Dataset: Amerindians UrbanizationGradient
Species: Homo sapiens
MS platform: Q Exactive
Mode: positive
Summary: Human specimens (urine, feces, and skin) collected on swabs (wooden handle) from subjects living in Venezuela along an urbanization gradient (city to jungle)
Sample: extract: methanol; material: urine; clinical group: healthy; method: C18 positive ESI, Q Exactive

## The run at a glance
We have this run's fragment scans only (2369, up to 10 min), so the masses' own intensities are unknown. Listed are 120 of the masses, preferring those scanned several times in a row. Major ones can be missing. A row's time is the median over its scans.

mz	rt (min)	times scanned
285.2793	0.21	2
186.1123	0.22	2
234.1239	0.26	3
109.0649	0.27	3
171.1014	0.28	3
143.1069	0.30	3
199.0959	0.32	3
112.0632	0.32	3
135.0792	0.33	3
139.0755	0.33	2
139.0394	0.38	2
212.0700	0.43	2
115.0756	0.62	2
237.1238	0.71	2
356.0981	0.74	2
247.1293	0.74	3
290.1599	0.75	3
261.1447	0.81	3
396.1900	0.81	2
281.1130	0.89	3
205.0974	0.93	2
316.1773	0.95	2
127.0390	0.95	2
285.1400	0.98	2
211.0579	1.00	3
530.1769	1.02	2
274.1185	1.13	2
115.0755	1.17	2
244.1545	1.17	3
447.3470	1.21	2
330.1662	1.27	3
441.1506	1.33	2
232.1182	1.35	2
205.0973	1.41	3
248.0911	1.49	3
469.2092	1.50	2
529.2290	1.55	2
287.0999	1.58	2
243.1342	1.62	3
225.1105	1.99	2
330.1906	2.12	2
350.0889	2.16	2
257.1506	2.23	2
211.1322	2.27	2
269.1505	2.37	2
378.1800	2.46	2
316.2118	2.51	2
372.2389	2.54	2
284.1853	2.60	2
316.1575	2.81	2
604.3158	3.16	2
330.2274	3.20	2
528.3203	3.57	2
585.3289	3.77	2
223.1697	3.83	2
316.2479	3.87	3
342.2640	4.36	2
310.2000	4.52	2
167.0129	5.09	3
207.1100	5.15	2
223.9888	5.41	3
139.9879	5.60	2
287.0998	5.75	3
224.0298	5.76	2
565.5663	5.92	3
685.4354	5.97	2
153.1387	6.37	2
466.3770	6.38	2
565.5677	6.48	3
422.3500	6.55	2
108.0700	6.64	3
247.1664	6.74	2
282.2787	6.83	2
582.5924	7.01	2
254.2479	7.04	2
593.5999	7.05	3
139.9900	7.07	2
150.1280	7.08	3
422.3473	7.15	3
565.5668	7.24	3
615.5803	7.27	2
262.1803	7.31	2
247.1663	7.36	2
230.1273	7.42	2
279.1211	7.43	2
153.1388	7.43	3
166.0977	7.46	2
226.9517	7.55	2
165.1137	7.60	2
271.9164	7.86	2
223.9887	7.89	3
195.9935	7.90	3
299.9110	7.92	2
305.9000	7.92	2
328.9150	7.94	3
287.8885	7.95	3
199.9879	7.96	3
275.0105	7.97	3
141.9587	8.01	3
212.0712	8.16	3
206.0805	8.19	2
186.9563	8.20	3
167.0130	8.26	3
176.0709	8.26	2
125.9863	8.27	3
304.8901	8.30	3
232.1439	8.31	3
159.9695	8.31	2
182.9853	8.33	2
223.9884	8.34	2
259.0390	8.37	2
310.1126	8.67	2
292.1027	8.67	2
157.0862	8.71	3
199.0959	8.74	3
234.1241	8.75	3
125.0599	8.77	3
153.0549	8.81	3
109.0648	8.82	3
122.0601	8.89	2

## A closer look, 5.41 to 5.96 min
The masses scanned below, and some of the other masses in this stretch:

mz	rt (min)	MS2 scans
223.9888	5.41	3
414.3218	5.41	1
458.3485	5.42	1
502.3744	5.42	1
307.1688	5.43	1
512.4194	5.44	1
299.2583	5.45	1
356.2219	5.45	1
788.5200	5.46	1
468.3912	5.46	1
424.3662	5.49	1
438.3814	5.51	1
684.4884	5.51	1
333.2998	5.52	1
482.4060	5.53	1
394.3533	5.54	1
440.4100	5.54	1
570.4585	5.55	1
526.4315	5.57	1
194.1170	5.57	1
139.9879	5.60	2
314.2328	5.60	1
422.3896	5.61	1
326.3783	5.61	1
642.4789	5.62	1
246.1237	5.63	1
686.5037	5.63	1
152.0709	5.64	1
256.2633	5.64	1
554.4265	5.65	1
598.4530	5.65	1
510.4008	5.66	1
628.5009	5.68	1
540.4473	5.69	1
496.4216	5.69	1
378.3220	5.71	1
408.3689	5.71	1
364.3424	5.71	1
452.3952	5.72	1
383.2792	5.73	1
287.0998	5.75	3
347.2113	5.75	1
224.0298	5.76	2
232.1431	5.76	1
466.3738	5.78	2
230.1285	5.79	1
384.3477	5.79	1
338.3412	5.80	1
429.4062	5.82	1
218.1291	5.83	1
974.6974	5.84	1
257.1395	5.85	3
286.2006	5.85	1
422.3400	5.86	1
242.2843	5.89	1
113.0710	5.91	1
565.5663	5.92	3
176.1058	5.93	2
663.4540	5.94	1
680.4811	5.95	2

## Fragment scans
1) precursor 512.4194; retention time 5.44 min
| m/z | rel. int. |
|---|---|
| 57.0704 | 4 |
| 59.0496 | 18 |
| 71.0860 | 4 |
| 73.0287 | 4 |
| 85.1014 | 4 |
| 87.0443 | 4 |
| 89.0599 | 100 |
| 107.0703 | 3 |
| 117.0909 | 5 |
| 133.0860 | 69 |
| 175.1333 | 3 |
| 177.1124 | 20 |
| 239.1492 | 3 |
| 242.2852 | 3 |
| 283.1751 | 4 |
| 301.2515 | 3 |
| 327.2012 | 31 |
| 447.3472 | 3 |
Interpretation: C26H58NO8+; most likely C26H54O8 as [M+NH4]+. No structure assigned. (p = 0.94).
Fragment ions:
m/z 59.0496 C3H7O+
m/z 73.0287 C3H5O2+
m/z 89.0599 C4H9O2+
m/z 117.0909 C6H13O2+
m/z 133.0860 C6H13O3+
m/z 177.1124 C8H17O4+
m/z 327.2012 C14H31O8+

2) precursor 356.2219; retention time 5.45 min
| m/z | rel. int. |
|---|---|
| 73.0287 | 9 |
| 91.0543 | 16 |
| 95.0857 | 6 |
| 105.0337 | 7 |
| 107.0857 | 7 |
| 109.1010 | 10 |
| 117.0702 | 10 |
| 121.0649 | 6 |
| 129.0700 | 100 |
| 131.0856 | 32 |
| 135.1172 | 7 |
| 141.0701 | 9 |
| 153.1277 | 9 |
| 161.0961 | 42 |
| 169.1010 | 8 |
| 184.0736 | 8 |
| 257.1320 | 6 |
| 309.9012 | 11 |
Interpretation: Ion formula probably C22H30NO3+. (p = 0.72).
Fragment ions:
m/z 73.0287 C3H5O2+
m/z 91.0543 C7H7+
m/z 95.0857 C7H11+
m/z 105.0337 C7H5O+
m/z 107.0857 C8H11+
m/z 109.1010 C8H13+
m/z 117.0702 C9H9+
m/z 121.0649 C8H9O+
m/z 129.0700 C10H9+
m/z 131.0856 C10H11+
m/z 135.1172 C10H15+
m/z 141.0701 C11H9+
m/z 153.1277 C10H17O+
m/z 161.0961 C11H13O+
m/z 169.1010 C13H13+
m/z 257.1320 C20H17+

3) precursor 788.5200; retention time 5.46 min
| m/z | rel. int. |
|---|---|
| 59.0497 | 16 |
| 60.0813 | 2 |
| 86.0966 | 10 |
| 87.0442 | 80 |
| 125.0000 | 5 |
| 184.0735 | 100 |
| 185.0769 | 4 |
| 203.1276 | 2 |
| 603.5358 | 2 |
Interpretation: The ion is best explained as C45H75NO8P+.
Fragment ions:
m/z 59.0497 C3H7O+
m/z 86.0966 C5H12N+
m/z 87.0442 C4H7O2+
m/z 125.0000 C2H6O4P+
m/z 184.0735 C5H15NO4P+

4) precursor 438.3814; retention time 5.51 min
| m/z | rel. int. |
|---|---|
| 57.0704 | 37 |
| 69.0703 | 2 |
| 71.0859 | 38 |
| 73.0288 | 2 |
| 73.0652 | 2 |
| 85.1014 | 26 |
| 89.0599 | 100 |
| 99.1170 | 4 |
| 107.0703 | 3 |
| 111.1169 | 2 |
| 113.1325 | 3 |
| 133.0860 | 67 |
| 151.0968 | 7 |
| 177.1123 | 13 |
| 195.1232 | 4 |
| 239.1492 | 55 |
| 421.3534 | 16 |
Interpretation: C23H52NO6+; most likely C23H48O6 as [M+NH4]+. No structure assigned. (p = 0.99).
Fragment ions:
m/z 57.0704 C4H9+
m/z 71.0859 C5H11+
m/z 85.1014 C6H13+
m/z 151.0968 C6H15O4+
m/z 239.1492 C10H23O6+
m/z 421.3534 C23H49O6+

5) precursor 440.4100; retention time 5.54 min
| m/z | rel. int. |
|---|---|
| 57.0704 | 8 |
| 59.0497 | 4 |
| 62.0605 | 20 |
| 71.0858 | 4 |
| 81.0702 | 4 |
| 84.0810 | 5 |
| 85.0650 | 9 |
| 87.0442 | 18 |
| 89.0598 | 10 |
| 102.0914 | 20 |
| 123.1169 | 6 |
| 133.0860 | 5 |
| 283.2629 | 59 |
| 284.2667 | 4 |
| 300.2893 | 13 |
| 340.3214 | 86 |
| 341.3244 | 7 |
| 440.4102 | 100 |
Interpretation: C27H54NO3+; most likely C27H53NO3 as [M+H]+. No structure assigned. (p = 0.96).
Possible structures for C27H53NO3 [M+H]+ (probability):
CCCCCCCCCCCCCCCC(=O)OCCN1C(C)(C)CC(O)CC1(C)C (in silico), p=20%
other, p=80%
Fragment ions:
m/z 57.0704 C4H9+
m/z 59.0497 C3H7O+
m/z 62.0605 C2H8NO+
m/z 71.0858 C5H11+
m/z 81.0702 C6H9+
m/z 84.0810 C5H10N+
m/z 85.0650 C5H9O+
m/z 87.0442 C4H7O2+
m/z 102.0914 C5H12NO+
m/z 123.1169 C9H15+
m/z 283.2629 C18H35O2+
m/z 300.2893 C18H38NO2+
m/z 340.3214 C21H42NO2+
m/z 440.4102 C27H54NO3+ precursor

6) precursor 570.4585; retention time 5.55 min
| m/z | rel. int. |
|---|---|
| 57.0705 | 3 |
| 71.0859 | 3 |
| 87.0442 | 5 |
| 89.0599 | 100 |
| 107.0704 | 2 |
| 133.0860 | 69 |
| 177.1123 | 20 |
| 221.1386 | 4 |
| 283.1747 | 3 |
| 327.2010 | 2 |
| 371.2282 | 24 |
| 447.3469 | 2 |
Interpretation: C29H64NO9+; most likely C29H60O9 as [M+NH4]+. No structure assigned. (p = 0.96).
Possible structures for C29H60O9 [M+NH4]+ (probability):
CCCCCCCCCCCC(C)OCCOCCOCCOCCOCCOCCOCCOCCO, p=26%
CCCCCCCCCCCCCOCCOCCOCCOCCOCCOCCOCCOCCO, p=14%
CCCCCCCCCCC(CC)OCCOCCOCCOCCOCCOCCOCCOCCO (in silico), p=4%
CCCCCCC(CCCCCC)OCCOCCOCCOCCOCCOCCOCCOCCO (in silico), p=3%
other, p=53%
Fragment ions:
m/z 87.0442 C4H7O2+
m/z 89.0599 C4H9O2+
m/z 133.0860 C6H13O3+
m/z 177.1123 C8H17O4+
m/z 371.2282 C16H35O9+

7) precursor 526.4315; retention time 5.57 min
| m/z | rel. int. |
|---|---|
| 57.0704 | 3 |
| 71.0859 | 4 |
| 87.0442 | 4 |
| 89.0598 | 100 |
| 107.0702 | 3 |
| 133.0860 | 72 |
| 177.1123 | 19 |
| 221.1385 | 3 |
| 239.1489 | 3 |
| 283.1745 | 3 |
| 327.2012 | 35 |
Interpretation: C27H60NO8+; most likely C27H56O8 as [M+NH4]+. No structure assigned. (p = 0.99).
Possible structures for C27H56O8 [M+NH4]+ (probability):
CCCCCCCCCCCCCOCCOCCOCCOCCOCCOCCOCCO, p=19%
CCCCCCCCCCCC(C)OCCOCCOCCOCCOCCOCCOCCO (in silico), p=10%
other, p=71%
Fragment ions:
m/z 327.2012 C14H31O8+

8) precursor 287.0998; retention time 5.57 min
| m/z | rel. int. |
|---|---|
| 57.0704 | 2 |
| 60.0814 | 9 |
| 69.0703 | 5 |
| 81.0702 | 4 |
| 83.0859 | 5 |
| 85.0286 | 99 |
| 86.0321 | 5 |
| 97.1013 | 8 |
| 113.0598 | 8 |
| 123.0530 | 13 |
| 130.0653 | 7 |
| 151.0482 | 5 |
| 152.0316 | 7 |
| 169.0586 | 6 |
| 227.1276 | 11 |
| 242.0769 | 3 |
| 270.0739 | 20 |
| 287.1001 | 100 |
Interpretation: C13H16N2O4, seen as [M+Na]+; assigned to Phenylacetylglutamine, NC(=O)CCC(NC(=O)Cc1ccccc1)C(=O)O. (p = 0.92). Likely class: Carboxylic acids and derivatives.
Possible structures for C13H16N2O4 [M+Na]+ (probability):
Phenylacetylglutamine, NC(=O)CCC(NC(=O)Cc1ccccc1)C(=O)O, p=92%
other, p=8%
Fragment ions:
m/z 60.0814 C3H10N+
m/z 69.0703 C5H9+
m/z 81.0702 C6H9+
m/z 83.0859 C6H11+
m/z 85.0286 C4H5O2+
m/z 97.1013 C7H13+
m/z 113.0598 C6H9O2+
m/z 123.0530 C4H8N2NaO+
m/z 130.0653 C9H8N+
m/z 151.0482 C5H8N2NaO2+
m/z 152.0316 C5H7NNaO3+
m/z 169.0586 C5H10N2NaO3+
m/z 270.0739 C13H13NNaO4+
m/z 287.1001 C13H16N2NaO4+ precursor

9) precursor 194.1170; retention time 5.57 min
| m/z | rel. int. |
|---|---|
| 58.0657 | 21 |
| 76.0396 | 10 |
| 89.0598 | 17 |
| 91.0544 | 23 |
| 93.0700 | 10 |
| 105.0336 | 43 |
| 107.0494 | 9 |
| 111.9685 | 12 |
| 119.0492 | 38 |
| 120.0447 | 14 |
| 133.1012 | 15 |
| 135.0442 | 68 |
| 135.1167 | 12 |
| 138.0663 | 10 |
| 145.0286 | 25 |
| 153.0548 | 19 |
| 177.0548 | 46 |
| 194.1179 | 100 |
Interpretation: Ion formula probably C11H16NO2+. (p = 0.57).
Fragment ions:
m/z 58.0657 C3H8N+
m/z 76.0396 C2H6NO2+
m/z 91.0544 C7H7+
m/z 93.0700 C7H9+
m/z 105.0336 C7H5O+
m/z 107.0494 C7H7O+
m/z 119.0492 C8H7O+
m/z 120.0447 C7H6NO+
m/z 133.1012 C10H13+
m/z 135.0442 C8H7O2+
m/z 135.1167 C10H15+
m/z 194.1179 C11H16NO2+ precursor

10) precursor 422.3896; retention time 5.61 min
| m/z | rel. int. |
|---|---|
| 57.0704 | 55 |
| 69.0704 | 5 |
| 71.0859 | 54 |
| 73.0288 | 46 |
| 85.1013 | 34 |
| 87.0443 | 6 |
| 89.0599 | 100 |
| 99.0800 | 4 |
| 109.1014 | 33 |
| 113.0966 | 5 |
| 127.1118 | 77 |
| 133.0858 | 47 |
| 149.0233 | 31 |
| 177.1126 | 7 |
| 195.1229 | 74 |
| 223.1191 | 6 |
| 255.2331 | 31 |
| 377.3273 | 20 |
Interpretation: By mass alone: 113.0966 C7H13O+, 109.1014 C8H13+, 89.0599 C4H9O2+, 87.0443 C4H7O2+, 85.1013 C6H13+, 73.0288 C3H5O2+, 71.0859 C5H11+, 69.0704 C5H9+, 57.0704 C4H9+.

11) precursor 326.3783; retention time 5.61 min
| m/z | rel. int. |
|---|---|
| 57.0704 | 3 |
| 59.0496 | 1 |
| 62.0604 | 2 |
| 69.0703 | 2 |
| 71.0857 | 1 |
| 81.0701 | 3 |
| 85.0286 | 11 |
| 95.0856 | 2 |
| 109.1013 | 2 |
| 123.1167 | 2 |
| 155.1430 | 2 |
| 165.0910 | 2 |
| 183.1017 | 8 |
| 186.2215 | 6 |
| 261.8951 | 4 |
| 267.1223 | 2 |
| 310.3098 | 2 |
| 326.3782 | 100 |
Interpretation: Ion formula probably C22H48N+.

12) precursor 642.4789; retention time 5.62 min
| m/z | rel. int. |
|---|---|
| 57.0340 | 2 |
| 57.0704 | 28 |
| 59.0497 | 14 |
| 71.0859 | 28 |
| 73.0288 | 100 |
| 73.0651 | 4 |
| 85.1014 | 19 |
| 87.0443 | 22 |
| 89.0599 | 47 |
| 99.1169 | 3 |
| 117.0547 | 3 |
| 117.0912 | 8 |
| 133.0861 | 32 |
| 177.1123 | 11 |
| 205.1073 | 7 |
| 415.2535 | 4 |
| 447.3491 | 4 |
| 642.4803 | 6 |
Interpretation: C32H68NO11+; most likely C32H64O11 as [M+NH4]+. No structure assigned. (p = 0.99).
Possible structures for C32H64O11 [M+NH4]+ (probability):
CCCCCCCCCCCCCOCCOCCOCCOCCOCCOCCOCCOCCOCCOC=O (in silico), p=15%
CCCCCCCCCCCCCOCCOCCOCCOCCOCCOCCOCCOCCOCCC(=O)O, p=5%
other, p=80%
Fragment ions:
m/z 57.0704 C4H9+
m/z 59.0497 C3H7O+
m/z 71.0859 C5H11+
m/z 73.0288 C3H5O2+
m/z 73.0651 C4H9O+
m/z 85.1014 C6H13+
m/z 87.0443 C4H7O2+
m/z 89.0599 C4H9O2+
m/z 117.0912 C6H13O2+
m/z 133.0861 C6H13O3+
m/z 177.1123 C8H17O4+
m/z 205.1073 C9H17O5+
m/z 415.2535 C18H39O10+
m/z 642.4803 C32H68NO11+ precursor

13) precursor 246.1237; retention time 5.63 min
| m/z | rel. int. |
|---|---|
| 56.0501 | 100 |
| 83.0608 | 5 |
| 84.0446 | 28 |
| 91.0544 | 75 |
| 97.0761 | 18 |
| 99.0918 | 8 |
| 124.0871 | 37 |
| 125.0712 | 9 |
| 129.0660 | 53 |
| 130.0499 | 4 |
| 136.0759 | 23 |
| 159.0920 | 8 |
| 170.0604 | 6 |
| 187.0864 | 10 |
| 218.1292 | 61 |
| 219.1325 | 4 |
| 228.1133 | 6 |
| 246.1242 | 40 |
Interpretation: Ion formula C13H16N3O2+; adduct and structure open. (p = 0.99).
Possible structures for C13H15N3O2 [M+H]+ (probability):
Cc1c(N(C)C=O)c(=O)n(-c2ccccc2)n1C, p=26%
other, p=74%
Fragment ions:
m/z 56.0501 C3H6N+
m/z 83.0608 C4H7N2+
m/z 84.0446 C4H6NO+
m/z 91.0544 C7H7+
m/z 97.0761 C5H9N2+
m/z 99.0918 C5H11N2+
m/z 124.0871 C6H10N3+
m/z 125.0712 C6H9N2O+
m/z 129.0660 C5H9N2O2+
m/z 136.0759 C8H10NO+
m/z 159.0920 C10H11N2+
m/z 170.0604 C11H8NO+
m/z 187.0864 C11H11N2O+
m/z 218.1292 C12H16N3O+
m/z 228.1133 C13H14N3O+
m/z 246.1242 C13H16N3O2+ precursor

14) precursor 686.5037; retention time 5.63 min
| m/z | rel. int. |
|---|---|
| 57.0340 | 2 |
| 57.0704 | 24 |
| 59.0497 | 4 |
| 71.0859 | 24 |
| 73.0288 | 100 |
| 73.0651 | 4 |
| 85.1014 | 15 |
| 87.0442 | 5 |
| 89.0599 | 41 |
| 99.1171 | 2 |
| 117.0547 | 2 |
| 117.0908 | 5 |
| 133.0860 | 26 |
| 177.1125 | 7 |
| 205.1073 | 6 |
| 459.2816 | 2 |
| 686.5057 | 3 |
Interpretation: C34H72NO12+; most likely C34H68O12 as [M+NH4]+. No structure assigned. (p = 0.99).
Possible structures for C34H68O12 [M+NH4]+ (probability):
CCCCCCCCCCCCCOCCOCCOCCOCCOCCOCCOCCOCCOCCOCCC(=O)O, p=17%
CCCCCCCCCCCCCOCCOCCOCCOCCOCCOCCOCCOCCOCCOCCOC=O (in silico), p=12%
other, p=71%
Fragment ions:
m/z 57.0704 C4H9+
m/z 59.0497 C3H7O+
m/z 71.0859 C5H11+
m/z 73.0288 C3H5O2+
m/z 85.1014 C6H13+
m/z 87.0442 C4H7O2+
m/z 89.0599 C4H9O2+
m/z 117.0908 C6H13O2+
m/z 133.0860 C6H13O3+
m/z 177.1125 C8H17O4+
m/z 205.1073 C9H17O5+
m/z 686.5057 C34H72NO12+ precursor

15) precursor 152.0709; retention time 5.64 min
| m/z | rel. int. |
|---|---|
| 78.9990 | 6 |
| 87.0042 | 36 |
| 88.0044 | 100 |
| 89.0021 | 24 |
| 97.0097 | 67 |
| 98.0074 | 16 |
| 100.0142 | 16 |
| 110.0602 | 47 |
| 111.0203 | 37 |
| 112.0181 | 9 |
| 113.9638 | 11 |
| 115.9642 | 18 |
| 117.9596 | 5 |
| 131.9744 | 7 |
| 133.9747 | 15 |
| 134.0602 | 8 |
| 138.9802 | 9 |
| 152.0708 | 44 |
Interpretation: Ion formula probably C8H10NO2+. Some main peaks are unassigned, so the spectrum may be mixed.

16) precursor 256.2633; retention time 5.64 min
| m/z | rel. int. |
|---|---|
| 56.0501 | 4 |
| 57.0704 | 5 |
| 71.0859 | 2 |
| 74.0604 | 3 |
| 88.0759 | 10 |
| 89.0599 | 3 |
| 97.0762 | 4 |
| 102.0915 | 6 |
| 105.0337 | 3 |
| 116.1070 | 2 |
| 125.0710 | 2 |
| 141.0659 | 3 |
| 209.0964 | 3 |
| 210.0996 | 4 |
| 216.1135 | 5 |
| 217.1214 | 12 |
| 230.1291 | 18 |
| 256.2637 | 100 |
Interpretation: Ion formula C16H34NO+; adduct and structure open.

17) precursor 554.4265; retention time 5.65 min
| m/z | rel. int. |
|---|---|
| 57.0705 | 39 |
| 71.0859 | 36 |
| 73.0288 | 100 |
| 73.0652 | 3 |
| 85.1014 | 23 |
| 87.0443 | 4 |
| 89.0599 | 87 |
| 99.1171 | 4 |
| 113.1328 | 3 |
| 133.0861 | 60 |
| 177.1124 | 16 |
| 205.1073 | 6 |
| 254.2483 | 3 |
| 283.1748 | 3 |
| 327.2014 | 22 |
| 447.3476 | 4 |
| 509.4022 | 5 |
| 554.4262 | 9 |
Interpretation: C28H60NO9+; most likely C28H56O9 as [M+NH4]+. No structure assigned. (p = 0.97).
Possible structures for C28H56O9 [M+NH4]+ (probability):
CCCCCCCCCCCCCC(=O)OCCOCCOCCOCCOCCOCCOCCO, p=15%
other, p=85%
Fragment ions:
m/z 57.0705 C4H9+
m/z 71.0859 C5H11+
m/z 73.0288 C3H5O2+
m/z 85.1014 C6H13+
m/z 89.0599 C4H9O2+
m/z 133.0861 C6H13O3+
m/z 177.1124 C8H17O4+
m/z 205.1073 C9H17O5+
m/z 327.2014 C14H31O8+
m/z 554.4262 C28H60NO9+ precursor

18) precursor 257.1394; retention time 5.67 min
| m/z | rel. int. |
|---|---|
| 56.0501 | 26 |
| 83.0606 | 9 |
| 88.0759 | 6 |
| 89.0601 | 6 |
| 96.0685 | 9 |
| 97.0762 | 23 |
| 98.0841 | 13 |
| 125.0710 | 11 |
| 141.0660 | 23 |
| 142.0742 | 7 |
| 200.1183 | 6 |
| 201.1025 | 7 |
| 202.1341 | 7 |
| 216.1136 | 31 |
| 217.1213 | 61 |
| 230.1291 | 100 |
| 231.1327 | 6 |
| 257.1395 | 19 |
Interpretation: Losses from the precursor: HCN to 230.1291. By mass alone: 97.0762 C5H9N2+, 89.0601 C4H9O2+, 88.0759 C4H10NO+, 83.0606 C4H7N2+, 56.0501 C3H6N+. Candidate ion formulas, none certain: C14H17N4O+, score 0.33.

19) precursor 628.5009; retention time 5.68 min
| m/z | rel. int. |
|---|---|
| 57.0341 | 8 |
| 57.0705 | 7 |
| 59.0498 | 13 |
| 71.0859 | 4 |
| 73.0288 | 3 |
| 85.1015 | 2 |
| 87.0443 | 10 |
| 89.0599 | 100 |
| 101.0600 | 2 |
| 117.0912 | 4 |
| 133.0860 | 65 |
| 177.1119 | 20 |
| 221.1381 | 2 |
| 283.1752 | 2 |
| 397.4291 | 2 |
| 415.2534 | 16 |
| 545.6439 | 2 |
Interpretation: C32H70NO10+; most likely C32H66O10 as [M+NH4]+. No structure assigned. (p = 0.94). Likely class: Organooxygen compounds.
Possible structures for C32H66O10 [M+NH4]+ (probability):
CCCCCCCCCCCCCCOCCOCCOCCOCCOCCOCCOCCOCCOCCO, p=50%
other, p=50%
Fragment ions:
m/z 57.0341 C3H5O+
m/z 57.0705 C4H9+
m/z 59.0498 C3H7O+
m/z 87.0443 C4H7O2+
m/z 89.0599 C4H9O2+
m/z 117.0912 C6H13O2+
m/z 133.0860 C6H13O3+
m/z 177.1119 C8H17O4+
m/z 415.2534 C18H39O10+

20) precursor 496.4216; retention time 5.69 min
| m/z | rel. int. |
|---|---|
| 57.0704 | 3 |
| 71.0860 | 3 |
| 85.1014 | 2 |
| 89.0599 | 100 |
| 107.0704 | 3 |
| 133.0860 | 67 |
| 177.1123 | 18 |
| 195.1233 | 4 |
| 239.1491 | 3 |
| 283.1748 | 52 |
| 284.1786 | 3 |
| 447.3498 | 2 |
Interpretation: C26H58NO7+; most likely C26H54O7 as [M+NH4]+. No structure assigned. (p = 0.92).
Fragment ions:
m/z 283.1748 C12H27O7+

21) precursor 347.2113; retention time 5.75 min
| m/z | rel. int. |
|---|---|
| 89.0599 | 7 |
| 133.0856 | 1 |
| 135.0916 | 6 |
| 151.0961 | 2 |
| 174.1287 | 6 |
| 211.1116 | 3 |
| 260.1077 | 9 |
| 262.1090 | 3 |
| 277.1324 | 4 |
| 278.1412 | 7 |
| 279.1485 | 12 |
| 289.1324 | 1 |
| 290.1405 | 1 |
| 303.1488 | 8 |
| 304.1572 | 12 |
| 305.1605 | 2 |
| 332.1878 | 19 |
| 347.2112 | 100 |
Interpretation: Ion formula probably C23H27N2O+. (p = 0.70).
Fragment ions:
m/z 135.0916 C8H11N2+
m/z 174.1287 C12H16N+
m/z 211.1116 C15H15O+
m/z 260.1077 C18H14NO+
m/z 262.1090 C17H14N2O+•
m/z 278.1412 C18H18N2O+•
m/z 279.1485 C18H19N2O+
m/z 289.1324 C19H17N2O+
m/z 303.1488 C20H19N2O+
m/z 304.1572 C20H20N2O+•
m/z 332.1878 C22H24N2O+•
m/z 347.2112 C23H27N2O+ precursor

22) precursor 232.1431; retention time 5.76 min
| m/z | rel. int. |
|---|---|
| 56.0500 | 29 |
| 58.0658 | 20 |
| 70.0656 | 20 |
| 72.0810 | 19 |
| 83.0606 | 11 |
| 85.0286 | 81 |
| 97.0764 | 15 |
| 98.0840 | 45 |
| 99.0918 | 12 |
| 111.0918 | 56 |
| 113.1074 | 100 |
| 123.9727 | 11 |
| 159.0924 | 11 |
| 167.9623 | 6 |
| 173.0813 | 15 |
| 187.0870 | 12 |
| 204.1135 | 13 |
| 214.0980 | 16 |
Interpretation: C13H17N3O, seen as [M+H]+; assigned to Aminopyrine, Cc1c(N(C)C)c(=O)n(-c2ccccc2)n1C. (p = 0.99).
Possible structures for C13H17N3O [M+H]+ (probability):
Aminopyrine, Cc1c(N(C)C)c(=O)n(-c2ccccc2)n1C, p=99%
other, p=1%
Fragment ions:
m/z 56.0500 C3H6N+
m/z 58.0658 C3H8N+
m/z 70.0656 C4H8N+
m/z 72.0810 C4H10N+
m/z 83.0606 C4H7N2+
m/z 97.0764 C5H9N2+
m/z 99.0918 C5H11N2+
m/z 111.0918 C6H11N2+
m/z 113.1074 C6H13N2+
m/z 159.0924 C10H11N2+
m/z 187.0870 C11H11N2O+
m/z 204.1135 C11H14N3O+

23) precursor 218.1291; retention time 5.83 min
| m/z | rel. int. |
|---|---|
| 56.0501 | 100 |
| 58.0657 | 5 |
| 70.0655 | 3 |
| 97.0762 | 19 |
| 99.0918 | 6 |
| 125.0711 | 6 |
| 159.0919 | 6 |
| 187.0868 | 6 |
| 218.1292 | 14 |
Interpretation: Putatively Noramidopyrine (C12H15N3O, [M+H]+): CNc1c(C)n(C)n(-c2ccccc2)c1=O.
Fragment ions:
m/z 56.0501 C3H6N+
m/z 58.0657 C3H8N+
m/z 70.0655 C4H8N+
m/z 97.0762 C5H9N2+
m/z 159.0919 C10H11N2+
m/z 218.1292 C12H16N3O+ precursor

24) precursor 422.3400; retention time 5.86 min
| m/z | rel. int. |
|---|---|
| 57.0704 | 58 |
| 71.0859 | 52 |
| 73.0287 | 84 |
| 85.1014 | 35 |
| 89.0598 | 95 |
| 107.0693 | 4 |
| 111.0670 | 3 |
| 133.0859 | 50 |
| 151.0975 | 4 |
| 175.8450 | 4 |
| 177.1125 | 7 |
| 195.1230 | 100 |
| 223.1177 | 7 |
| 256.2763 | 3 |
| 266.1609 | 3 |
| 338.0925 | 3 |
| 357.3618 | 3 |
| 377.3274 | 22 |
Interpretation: By mass alone: 89.0598 C4H9O2+, 85.1014 C6H13+, 73.0287 C3H5O2+, 71.0859 C5H11+, 57.0704 C4H9+.

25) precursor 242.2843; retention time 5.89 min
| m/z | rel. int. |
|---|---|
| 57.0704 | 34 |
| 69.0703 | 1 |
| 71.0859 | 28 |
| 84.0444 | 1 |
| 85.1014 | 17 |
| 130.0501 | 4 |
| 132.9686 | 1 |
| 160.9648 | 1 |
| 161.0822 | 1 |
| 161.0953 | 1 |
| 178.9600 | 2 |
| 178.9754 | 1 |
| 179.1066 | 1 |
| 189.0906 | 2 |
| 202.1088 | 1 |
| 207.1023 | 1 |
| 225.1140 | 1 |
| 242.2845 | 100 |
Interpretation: Ion formula C16H36N+; adduct and structure open. A better scan would help confirm this. (p = 0.98).
Fragment ions:
m/z 57.0704 C4H9+
m/z 71.0859 C5H11+
m/z 85.1014 C6H13+
m/z 242.2845 C16H36N+ precursor

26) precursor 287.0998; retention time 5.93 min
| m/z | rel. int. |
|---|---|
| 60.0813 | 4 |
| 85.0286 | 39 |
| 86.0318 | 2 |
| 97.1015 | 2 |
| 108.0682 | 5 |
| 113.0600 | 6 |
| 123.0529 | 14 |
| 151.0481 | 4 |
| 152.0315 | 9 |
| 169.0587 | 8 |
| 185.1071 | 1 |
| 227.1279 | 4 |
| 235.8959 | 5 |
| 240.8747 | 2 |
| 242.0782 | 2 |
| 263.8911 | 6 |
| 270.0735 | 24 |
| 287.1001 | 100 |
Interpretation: C13H16N2O4, seen as [M+Na]+; assigned to Phenylacetylglutamine, NC(=O)CCC(NC(=O)Cc1ccccc1)C(=O)O. (p = 0.94).
Possible structures for C13H16N2O4 [M+Na]+ (probability):
Phenylacetylglutamine, NC(=O)CCC(NC(=O)Cc1ccccc1)C(=O)O, p=94%
other, p=6%
Fragment ions:
m/z 60.0813 C3H10N+
m/z 85.0286 C4H5O2+
m/z 97.1015 C7H13+
m/z 108.0682 C6H8N2+•
m/z 113.0600 C6H9O2+
m/z 123.0529 C4H8N2NaO+
m/z 151.0481 C5H8N2NaO2+
m/z 152.0315 C5H7NNaO3+
m/z 169.0587 C5H10N2NaO3+
m/z 242.0782 C12H13NNaO3+
m/z 270.0735 C13H13NNaO4+
m/z 287.1001 C13H16N2NaO4+ precursor

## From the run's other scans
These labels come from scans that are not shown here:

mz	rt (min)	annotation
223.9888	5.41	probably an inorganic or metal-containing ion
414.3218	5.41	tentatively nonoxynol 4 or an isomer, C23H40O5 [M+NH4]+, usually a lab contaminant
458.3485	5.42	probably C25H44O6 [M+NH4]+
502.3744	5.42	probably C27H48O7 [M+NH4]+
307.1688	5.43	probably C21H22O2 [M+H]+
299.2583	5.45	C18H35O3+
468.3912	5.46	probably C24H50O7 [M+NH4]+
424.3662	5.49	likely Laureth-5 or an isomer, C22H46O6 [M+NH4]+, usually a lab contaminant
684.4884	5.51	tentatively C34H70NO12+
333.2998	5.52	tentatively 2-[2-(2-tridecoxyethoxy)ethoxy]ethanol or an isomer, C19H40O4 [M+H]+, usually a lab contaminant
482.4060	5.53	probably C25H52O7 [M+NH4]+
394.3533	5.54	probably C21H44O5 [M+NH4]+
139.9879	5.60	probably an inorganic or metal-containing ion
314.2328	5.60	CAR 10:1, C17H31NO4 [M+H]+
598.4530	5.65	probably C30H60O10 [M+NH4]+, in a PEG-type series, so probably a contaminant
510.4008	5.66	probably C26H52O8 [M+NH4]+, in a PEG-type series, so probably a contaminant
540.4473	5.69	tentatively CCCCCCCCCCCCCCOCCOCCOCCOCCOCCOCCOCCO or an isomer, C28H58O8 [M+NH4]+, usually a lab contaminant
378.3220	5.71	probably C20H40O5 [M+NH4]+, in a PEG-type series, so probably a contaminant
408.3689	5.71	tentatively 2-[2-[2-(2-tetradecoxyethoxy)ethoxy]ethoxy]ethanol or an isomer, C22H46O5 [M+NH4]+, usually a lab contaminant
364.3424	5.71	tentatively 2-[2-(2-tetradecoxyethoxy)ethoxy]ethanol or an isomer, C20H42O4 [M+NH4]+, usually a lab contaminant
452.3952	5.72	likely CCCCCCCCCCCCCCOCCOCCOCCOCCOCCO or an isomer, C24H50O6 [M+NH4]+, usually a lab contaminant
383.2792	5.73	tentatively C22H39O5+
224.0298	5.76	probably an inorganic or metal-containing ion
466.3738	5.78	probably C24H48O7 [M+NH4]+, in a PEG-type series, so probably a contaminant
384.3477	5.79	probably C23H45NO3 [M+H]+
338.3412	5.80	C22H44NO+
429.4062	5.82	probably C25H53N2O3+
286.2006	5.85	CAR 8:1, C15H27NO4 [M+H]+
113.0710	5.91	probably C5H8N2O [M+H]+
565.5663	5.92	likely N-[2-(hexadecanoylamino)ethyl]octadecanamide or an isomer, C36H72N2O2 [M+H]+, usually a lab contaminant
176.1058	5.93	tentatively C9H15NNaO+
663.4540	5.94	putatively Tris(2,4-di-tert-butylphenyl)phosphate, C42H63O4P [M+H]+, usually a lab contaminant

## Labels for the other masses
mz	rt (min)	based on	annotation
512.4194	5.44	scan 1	probably C26H54O8 [M+NH4]+
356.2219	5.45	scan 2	tentatively C22H30NO3+
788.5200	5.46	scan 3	C45H75NO8P+
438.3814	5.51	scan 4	probably C23H48O6 [M+NH4]+
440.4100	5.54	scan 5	probably C27H53NO3 [M+H]+
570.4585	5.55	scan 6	probably C29H60O9 [M+NH4]+
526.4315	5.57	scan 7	probably C27H56O8 [M+NH4]+
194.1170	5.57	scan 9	tentatively C11H16NO2+
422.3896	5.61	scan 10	unknown
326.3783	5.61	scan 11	tentatively C22H48N+
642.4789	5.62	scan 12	probably C32H64O11 [M+NH4]+, in a PEG-type series, so probably a contaminant
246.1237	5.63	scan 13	C13H16N3O2+
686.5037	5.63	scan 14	probably C34H68O12 [M+NH4]+, in a PEG-type series, so probably a contaminant
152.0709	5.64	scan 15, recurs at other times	tentatively C8H10NO2+ (the spectrum may be mixed) (perhaps background, or a peak's tail)
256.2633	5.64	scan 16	probably C16H34NO+
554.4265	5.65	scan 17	probably C28H56O9 [M+NH4]+, in a PEG-type series, so probably a contaminant
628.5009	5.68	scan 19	probably C32H66O10 [M+NH4]+
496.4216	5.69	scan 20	probably C26H54O7 [M+NH4]+, in a PEG-type series, so probably a contaminant
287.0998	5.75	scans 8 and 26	Phenylacetylglutamine, C13H16N2O4 [M+Na]+
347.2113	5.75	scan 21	tentatively C23H27N2O+
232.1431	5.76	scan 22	Aminopyrine, C13H17N3O [M+H]+
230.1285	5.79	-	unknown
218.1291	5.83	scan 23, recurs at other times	putatively Noramidopyrine, C12H15N3O [M+H]+ (perhaps background, or a peak's tail)
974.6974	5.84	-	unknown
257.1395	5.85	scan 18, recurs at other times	unknown (perhaps background, or a peak's tail)
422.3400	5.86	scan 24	unknown
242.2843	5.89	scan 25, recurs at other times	probably C16H36N+ (perhaps background, or a peak's tail)
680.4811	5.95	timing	probably [M+NH4]+ of the molecule that gives 663.4540 (putatively Tris(2,4-di-tert-butylphenyl)phosphate), usually a lab contaminant

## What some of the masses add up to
- At 5.94 min, 2 masses probably come from one molecule, putatively Tris(2,4-di-tert-butylphenyl)phosphate (C42H63O4P), usually a lab contaminant: 663.4540 [M+H]+ and 680.4811 [M+NH4]+.